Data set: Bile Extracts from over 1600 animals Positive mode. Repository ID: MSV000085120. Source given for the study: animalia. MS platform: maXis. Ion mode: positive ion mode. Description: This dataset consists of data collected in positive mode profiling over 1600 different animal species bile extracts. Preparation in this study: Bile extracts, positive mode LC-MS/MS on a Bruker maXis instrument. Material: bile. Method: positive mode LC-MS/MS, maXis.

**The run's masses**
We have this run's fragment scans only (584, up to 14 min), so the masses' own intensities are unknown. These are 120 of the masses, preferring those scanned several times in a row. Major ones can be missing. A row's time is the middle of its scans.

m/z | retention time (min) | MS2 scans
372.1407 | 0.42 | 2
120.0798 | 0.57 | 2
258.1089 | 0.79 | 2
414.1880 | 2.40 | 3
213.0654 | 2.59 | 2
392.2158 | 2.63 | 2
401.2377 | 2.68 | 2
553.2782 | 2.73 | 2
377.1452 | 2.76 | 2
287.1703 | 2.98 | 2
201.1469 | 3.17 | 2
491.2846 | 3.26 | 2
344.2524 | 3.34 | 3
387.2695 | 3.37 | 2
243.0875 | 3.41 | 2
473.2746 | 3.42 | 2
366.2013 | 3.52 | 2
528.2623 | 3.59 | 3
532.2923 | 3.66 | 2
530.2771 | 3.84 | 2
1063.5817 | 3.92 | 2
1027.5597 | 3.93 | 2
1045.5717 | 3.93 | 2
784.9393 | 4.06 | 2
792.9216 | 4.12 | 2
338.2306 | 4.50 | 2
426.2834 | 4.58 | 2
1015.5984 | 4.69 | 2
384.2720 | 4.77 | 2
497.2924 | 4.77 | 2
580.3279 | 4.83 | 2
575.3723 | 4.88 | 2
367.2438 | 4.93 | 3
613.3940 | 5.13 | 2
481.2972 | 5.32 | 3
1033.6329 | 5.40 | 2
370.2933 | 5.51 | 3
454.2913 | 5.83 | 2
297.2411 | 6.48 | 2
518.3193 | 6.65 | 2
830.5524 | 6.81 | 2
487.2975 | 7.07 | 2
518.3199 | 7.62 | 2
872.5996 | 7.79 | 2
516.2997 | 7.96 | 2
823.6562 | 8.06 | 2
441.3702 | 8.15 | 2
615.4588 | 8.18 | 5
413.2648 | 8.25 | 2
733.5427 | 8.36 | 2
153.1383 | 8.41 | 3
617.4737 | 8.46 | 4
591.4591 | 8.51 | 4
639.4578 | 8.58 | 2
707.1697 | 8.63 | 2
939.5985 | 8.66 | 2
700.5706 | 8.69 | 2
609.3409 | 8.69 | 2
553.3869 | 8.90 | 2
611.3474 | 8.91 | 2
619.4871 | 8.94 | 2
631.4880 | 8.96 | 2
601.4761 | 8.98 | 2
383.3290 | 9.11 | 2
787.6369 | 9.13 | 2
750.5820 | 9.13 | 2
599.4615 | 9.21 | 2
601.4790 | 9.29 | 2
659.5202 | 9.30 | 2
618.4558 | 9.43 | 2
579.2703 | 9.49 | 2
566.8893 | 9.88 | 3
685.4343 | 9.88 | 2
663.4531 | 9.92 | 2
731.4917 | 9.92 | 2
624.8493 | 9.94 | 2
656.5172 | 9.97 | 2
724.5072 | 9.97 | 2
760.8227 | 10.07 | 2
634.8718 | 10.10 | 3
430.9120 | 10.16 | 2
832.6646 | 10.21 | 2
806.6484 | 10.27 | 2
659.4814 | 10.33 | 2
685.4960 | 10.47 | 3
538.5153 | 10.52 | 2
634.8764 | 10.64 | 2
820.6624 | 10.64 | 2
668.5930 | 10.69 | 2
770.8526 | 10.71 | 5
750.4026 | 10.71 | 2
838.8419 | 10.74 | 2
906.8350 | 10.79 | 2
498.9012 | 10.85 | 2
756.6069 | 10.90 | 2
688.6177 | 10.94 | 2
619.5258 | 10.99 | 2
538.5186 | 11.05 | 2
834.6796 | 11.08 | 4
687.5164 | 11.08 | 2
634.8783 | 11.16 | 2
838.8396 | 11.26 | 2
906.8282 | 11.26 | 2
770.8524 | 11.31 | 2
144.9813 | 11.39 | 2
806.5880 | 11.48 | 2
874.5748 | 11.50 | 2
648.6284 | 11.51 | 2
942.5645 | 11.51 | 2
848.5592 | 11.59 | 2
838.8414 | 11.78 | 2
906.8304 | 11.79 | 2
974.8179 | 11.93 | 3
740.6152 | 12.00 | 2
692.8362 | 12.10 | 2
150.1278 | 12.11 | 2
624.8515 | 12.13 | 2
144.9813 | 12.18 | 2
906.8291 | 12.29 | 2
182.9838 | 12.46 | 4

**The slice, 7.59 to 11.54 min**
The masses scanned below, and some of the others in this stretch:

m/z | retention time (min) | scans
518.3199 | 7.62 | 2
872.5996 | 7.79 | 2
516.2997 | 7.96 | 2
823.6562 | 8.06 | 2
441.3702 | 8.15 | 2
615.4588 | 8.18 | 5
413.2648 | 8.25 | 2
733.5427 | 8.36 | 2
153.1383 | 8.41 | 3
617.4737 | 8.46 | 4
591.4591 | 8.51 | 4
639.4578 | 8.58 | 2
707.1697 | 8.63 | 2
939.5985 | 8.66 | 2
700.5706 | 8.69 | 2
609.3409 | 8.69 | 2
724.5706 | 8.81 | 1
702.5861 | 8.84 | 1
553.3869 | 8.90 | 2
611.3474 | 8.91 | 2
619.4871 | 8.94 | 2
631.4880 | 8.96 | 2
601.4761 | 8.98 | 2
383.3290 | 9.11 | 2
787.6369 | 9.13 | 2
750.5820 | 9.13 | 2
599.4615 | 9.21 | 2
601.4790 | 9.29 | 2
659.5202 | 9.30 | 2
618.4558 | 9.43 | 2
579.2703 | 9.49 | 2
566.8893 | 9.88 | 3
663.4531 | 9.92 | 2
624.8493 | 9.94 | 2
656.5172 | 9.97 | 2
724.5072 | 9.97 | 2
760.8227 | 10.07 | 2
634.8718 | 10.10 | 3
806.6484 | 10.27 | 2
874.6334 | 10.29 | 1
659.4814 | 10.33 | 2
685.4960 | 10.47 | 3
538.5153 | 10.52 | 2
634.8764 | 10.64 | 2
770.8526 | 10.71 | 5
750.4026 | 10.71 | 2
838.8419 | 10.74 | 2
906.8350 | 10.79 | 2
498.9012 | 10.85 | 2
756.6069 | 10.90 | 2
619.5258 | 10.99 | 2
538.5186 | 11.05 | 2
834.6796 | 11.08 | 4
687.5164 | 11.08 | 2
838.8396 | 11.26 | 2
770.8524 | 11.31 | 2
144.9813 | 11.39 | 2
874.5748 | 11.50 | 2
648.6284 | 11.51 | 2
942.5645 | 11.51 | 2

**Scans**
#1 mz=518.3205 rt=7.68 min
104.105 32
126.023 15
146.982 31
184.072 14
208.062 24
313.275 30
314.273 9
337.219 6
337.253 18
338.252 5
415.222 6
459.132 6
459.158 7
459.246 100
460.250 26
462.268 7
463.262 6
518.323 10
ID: [M+Na]+ of LPC 16:0, C24H50NO7P.
Annotated peaks:
518.323 = C24H50NNaO7P+ precursor
459.246 = C21H41NaO7P+
415.222 = C19H37NaO6P+
104.105 = C5H14NO+

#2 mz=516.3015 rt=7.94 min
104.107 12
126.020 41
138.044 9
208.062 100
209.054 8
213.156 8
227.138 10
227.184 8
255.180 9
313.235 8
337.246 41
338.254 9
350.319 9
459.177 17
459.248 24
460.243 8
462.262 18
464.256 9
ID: [M+H]+ of C26H45NO7S; a weak lead is Taurocholic acid, CC(CCC(=O)NCCS(=O)(=O)O)C1CCC2C3C(O)CC4CC(O)CCC4(C)C3CC(O)C12C or something close to it. Class: Steroids and steroid derivatives.
Annotated peaks:
462.262 = C26H40NO4S+
338.254 = C16H36NO6+
313.235 = C18H33O4+
227.184 = C14H27S+
208.062 = C7H14NO4S+
126.020 = C2H8NO3S+
104.107 = C5H14NO+

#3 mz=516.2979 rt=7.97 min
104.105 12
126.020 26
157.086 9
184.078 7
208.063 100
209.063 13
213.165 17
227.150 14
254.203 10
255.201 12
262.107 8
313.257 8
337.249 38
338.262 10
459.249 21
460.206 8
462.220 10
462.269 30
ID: [M+H]+ of C26H45NO7S; best candidate, uncertain: CC(CCC(=O)NCCS(=O)(=O)O)C1C(O)CC2C3C(O)CC4CC(O)CCC4(C)C3CCC21C. Class: Steroids and steroid derivatives.
Annotated peaks:
462.269 = C26H40NO4S+
337.249 = C24H33O+
313.257 = C19H37OS+
208.063 = C7H14NO4S+
184.078 = C9H14NOS+
157.086 = C8H13O3+
126.020 = C2H8NO3S+
104.105 = C5H14NO+
Candidates for C26H45NO7S [M+H]+, with the chance of each:
CC(CCC(=O)NCCS(=O)(=O)O)C1C(O)CC2C3C(O)CC4CC(O)CCC4(C)C3CCC21C: 0.55
CC(CCC(=O)NCCS(=O)(=O)O)C1CCC2(O)C3C(O)CC4CC(O)CCC4(C)C3CCC12C: 0.07
CC(CCC(=O)NCCS(=O)(=O)O)C1CCC2C3(O)CCC4CC(O)CCC4(C)C3CC(O)C12C: 0.06
CC(CCC(=O)NCCS(=O)(=O)O)C1CCC2C3C(O)CC4(O)CC(O)CCC4(C)C3CCC12C: 0.04
none of these: 0.28

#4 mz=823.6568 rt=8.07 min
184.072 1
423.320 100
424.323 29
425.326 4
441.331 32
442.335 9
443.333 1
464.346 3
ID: The ion is C54H88NaO4+. Class: Steroids and steroid derivatives.

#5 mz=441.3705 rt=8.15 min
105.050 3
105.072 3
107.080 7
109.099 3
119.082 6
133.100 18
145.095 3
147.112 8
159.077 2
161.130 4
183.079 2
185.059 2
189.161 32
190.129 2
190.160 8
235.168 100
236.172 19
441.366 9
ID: Likely formula C30H48O2 ([M+H]+, ion C30H49O2+).
Annotated peaks:
441.366 = C30H49O2+ precursor
235.168 = C15H23O2+
189.161 = C14H21+
133.100 = C10H13+
Candidates for C30H48O2 [M+H]+, with the chance of each:
Olean-12-en-28-oic acid, CC1(C)CCC2(C(=O)O)CCC3(C)C(=CCC4C5(C)CCCC(C)(C)C5CCC43C)C2C1: 0.09
11-oxo-beta-amyrin, CC1(C)CCC2(C)CCC3(C)C(=CC(=O)C4C5(C)CCC(O)C(C)(C)C5CCC43C)C2C1: 0.05
none of these: 0.86

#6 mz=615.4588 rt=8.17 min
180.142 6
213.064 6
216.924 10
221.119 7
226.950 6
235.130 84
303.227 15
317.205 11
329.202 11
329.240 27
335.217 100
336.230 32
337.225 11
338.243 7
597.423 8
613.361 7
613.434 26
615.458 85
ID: Likely formula C36H64O6 ([M+Na]+, ion C36H64NaO6+). A better scan would help confirm this.
Annotated peaks:
615.458 = C36H64NaO6+ precursor
329.240 = C20H34NaO2+
317.205 = C18H30NaO3+

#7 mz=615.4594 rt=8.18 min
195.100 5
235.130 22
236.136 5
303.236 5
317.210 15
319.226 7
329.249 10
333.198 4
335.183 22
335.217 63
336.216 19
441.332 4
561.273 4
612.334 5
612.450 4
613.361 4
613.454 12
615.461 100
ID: Best ion formula, uncertain: C36H64NaO6+. A better scan would help confirm this.
Annotated peaks:
615.461 = C36H64NaO6+ precursor
441.332 = C27H46NaO3+
329.249 = C22H33O2+

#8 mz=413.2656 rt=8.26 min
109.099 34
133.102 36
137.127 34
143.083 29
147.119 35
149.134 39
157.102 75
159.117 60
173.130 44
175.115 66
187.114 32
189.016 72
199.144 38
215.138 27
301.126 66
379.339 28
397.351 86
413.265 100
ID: The ion is C24H38NaO4+. A better scan would help confirm this.

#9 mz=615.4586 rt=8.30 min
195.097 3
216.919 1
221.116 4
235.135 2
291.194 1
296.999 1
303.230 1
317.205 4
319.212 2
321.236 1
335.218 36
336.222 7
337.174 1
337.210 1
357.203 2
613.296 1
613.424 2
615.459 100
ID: Likely formula C36H64O6 ([M+Na]+, ion C36H64NaO6+). Class: Fatty Acyls.
Annotated peaks:
615.459 = C36H64NaO6+ precursor
357.203 = C20H30NaO4+
319.212 = C16H31O6+
317.205 = C18H30NaO3+
235.135 = C14H19O3+
195.097 = C9H16NaO3+

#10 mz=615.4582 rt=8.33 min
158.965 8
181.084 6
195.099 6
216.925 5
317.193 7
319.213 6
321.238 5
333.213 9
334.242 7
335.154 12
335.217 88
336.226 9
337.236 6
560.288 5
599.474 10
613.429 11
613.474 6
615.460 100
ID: Best ion formula, uncertain: C36H64NaO6+.
Annotated peaks:
615.460 = C36H64NaO6+ precursor
319.213 = C16H31O6+

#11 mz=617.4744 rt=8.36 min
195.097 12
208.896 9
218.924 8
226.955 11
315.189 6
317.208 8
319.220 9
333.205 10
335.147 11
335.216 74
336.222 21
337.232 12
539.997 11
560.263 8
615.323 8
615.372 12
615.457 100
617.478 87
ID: The ion is C36H66NaO6+. A better scan would help confirm this.

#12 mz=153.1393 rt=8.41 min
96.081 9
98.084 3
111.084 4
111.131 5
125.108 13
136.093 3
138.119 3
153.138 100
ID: The ion is C9H17N2+.
Annotated peaks:
153.138 = C9H17N2+ precursor
125.108 = C7H13N2+
96.081 = C6H10N+

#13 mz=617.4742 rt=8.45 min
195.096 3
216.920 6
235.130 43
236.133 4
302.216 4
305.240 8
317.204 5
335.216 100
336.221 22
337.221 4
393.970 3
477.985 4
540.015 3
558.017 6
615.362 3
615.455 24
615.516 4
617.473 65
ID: Likely formula C36H66O6 ([M+Na]+, ion C36H66NaO6+). Class: Fatty Acyls. A better scan would help confirm this.
Annotated peaks:
617.473 = C36H66NaO6+ precursor
317.204 = C18H30NaO3+

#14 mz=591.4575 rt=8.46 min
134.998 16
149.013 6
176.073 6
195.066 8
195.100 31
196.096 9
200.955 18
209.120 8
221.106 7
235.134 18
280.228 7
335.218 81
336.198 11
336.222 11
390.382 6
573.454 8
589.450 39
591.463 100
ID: Best ion formula, uncertain: C36H63O6+. A better scan would help confirm this.
Annotated peaks:
591.463 = C36H63O6+ precursor
573.454 = C36H61O5+
335.218 = C20H31O4+
235.134 = C14H19O3+
195.100 = C11H15O3+
195.066 = C10H11O4+

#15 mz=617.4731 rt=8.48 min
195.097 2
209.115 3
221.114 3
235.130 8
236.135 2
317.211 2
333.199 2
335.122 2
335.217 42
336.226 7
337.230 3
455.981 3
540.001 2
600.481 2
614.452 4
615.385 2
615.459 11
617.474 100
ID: Likely formula C36H66O6 ([M+Na]+, ion C36H66NaO6+). Class: Fatty Acyls. A better scan would help confirm this.
Annotated peaks:
617.474 = C36H66NaO6+ precursor
333.199 = C18H30NaO4+
195.097 = C9H16NaO3+

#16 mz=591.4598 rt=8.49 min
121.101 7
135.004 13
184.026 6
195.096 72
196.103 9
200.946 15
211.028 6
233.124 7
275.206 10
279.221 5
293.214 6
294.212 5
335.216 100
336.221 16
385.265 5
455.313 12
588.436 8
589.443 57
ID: Best ion formula, uncertain: C36H63O6+. A better scan would help confirm this.

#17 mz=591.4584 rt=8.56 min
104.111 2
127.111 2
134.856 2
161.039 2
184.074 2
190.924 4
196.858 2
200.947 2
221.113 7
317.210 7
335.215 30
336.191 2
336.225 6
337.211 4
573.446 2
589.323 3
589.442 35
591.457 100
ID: Best ion formula, uncertain: C36H63O6+. A better scan would help confirm this.

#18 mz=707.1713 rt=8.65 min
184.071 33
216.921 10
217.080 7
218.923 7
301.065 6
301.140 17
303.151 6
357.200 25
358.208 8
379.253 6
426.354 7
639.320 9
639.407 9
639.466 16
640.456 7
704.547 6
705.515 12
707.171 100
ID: Reads as siloxane background ion. A better scan would help confirm this.

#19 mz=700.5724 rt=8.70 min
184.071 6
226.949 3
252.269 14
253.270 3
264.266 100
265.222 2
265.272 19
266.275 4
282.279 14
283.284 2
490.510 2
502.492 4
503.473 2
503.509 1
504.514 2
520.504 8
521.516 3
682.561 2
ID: The fragments point to hexosylceramide: HexCer 18:1;O2/16:0, C40H77NO8, [M+H]+. Double-bond positions are not determined.
Annotated peaks:
520.504 = C34H66NO2+
282.279 = C18H36NO+
264.266 = C18H34N+
252.269 = C17H34N+

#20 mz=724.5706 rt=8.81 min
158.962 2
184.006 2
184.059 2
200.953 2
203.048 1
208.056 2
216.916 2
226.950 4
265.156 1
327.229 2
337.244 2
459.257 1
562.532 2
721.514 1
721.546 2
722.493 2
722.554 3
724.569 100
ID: The ion is C40H79NNaO8+. This ion alone may not settle the call.

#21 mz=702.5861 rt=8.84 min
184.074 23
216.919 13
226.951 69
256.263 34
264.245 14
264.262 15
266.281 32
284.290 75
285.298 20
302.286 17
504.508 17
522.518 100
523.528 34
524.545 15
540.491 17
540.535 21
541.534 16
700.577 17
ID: Likely the lipid HexCer 34:0;O2 (C40H79NO8, [M+H]+).
Annotated peaks:
541.534 = C38H69O+
540.535 = C34H70NO3+
540.491 = C33H66NO4+
522.518 = C34H68NO2+
504.508 = C34H66NO+
302.286 = C21H36N+
266.281 = C18H36N+
256.263 = C16H34NO+

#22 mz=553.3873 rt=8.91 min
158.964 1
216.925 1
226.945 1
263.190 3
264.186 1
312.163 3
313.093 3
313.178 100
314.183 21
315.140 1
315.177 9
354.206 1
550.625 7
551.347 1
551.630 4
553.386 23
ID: Best ion formula, uncertain: C30H58NaO5S+.
Candidates for C30H58O5S [M+Na]+, with the chance of each:
Didodecyl 3,3'-sulphinylbispropionate, CCCCCCCCCCCCOC(=O)CC[S+]([O-])CCC(=O)OCCCCCCCCCCCC: 0.35
none of these: 0.65

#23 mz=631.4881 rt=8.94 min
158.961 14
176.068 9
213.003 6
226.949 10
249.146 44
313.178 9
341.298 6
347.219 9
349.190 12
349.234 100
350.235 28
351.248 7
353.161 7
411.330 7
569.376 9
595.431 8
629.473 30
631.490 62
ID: Likely formula C37H68O6 ([M+Na]+, ion C37H68NaO6+). Class: Glycerolipids. A better scan would help confirm this.

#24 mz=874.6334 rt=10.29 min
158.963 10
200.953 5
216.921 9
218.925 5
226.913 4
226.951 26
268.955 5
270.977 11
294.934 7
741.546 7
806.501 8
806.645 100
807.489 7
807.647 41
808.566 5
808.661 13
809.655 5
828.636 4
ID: Best ion formula, uncertain: C49H89NNaO10+. This ion alone may not settle the call.
Annotated peaks:
828.636 = C48H87NNaO8+
809.655 = C48H89O9+

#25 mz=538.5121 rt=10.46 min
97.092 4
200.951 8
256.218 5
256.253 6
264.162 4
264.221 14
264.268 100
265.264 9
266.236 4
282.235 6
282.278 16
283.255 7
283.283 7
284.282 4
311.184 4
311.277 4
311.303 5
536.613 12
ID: Candidate ion formulas, none certain: C34H68NO3+ 0.12.

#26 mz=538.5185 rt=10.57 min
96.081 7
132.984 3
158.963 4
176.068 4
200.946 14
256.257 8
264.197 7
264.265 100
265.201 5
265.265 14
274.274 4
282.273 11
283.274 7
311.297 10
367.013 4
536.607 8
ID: By mass alone: 96.081 C6H10N+. Candidate ion formulas, none certain: C34H68NO3+ 0.34.

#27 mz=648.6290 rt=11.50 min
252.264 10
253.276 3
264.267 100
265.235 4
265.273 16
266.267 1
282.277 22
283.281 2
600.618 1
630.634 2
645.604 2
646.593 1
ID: [M+H]+ of Cer 18:1;O2/24:1, C42H81NO3 (rule-based lipid annotation). Double-bond positions are not determined.
Annotated peaks:
282.277 = C18H36NO+
264.267 = C18H34N+

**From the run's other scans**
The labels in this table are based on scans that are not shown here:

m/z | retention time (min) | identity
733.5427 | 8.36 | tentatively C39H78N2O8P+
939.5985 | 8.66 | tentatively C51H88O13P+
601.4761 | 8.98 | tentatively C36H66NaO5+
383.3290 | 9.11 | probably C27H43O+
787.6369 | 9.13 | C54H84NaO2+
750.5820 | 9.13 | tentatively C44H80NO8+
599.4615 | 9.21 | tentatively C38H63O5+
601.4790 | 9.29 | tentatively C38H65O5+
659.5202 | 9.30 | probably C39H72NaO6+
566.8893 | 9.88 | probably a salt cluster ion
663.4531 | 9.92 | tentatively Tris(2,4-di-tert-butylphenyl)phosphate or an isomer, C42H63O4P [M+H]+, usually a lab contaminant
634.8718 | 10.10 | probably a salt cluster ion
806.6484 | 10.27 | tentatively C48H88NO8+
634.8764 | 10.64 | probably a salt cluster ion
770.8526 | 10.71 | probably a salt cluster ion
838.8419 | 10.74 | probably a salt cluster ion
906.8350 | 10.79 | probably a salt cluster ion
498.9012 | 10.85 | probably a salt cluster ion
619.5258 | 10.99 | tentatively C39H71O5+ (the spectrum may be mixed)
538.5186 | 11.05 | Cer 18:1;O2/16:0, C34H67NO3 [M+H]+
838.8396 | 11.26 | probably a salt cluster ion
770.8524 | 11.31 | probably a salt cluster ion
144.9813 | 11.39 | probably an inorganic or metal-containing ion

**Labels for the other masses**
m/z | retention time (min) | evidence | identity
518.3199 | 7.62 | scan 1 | LPC 16:0, C24H50NO7P [M+Na]+
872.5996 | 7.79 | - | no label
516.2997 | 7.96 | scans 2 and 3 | tentatively Taurocholic acid or an isomer, C26H45NO7S [M+H]+
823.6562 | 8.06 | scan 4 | C54H88NaO4+
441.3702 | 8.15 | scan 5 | probably C30H48O2 [M+H]+
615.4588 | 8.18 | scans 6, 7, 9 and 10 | probably C36H64O6 [M+Na]+
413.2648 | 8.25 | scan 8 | probably C24H38NaO4+
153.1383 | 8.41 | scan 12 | C9H17N2+
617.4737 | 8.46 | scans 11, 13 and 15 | probably C36H66O6 [M+Na]+
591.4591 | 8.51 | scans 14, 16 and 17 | tentatively C36H63O6+
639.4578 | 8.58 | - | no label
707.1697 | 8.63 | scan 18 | probably a siloxane background ion
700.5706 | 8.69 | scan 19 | HexCer 18:1;O2/16:0, C40H77NO8 [M+H]+
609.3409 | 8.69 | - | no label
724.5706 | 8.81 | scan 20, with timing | probably [M+Na]+ of the molecule that gives 702.5861 (likely HexCer 34:0;O2)
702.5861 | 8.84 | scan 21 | likely HexCer 34:0;O2, C40H79NO8 [M+H]+
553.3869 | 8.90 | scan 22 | tentatively C30H58NaO5S+
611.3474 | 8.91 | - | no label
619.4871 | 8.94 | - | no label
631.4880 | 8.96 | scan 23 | probably C37H68O6 [M+Na]+
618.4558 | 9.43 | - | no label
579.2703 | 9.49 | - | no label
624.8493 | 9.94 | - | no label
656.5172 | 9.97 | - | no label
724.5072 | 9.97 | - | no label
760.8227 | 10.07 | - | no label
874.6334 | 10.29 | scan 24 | tentatively C49H89NNaO10+
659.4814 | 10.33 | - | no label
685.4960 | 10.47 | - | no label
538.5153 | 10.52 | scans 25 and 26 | no label
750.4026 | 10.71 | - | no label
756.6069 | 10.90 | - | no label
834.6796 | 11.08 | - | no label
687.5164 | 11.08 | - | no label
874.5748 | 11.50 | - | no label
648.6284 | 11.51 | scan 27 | Cer 18:1;O2/24:1, C42H81NO3 [M+H]+
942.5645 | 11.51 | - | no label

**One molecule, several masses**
- At 8.84 min, 2 masses probably come from one molecule, likely HexCer 34:0;O2 (C40H79NO8): 702.5861 [M+H]+ and 724.5706 [M+Na]+.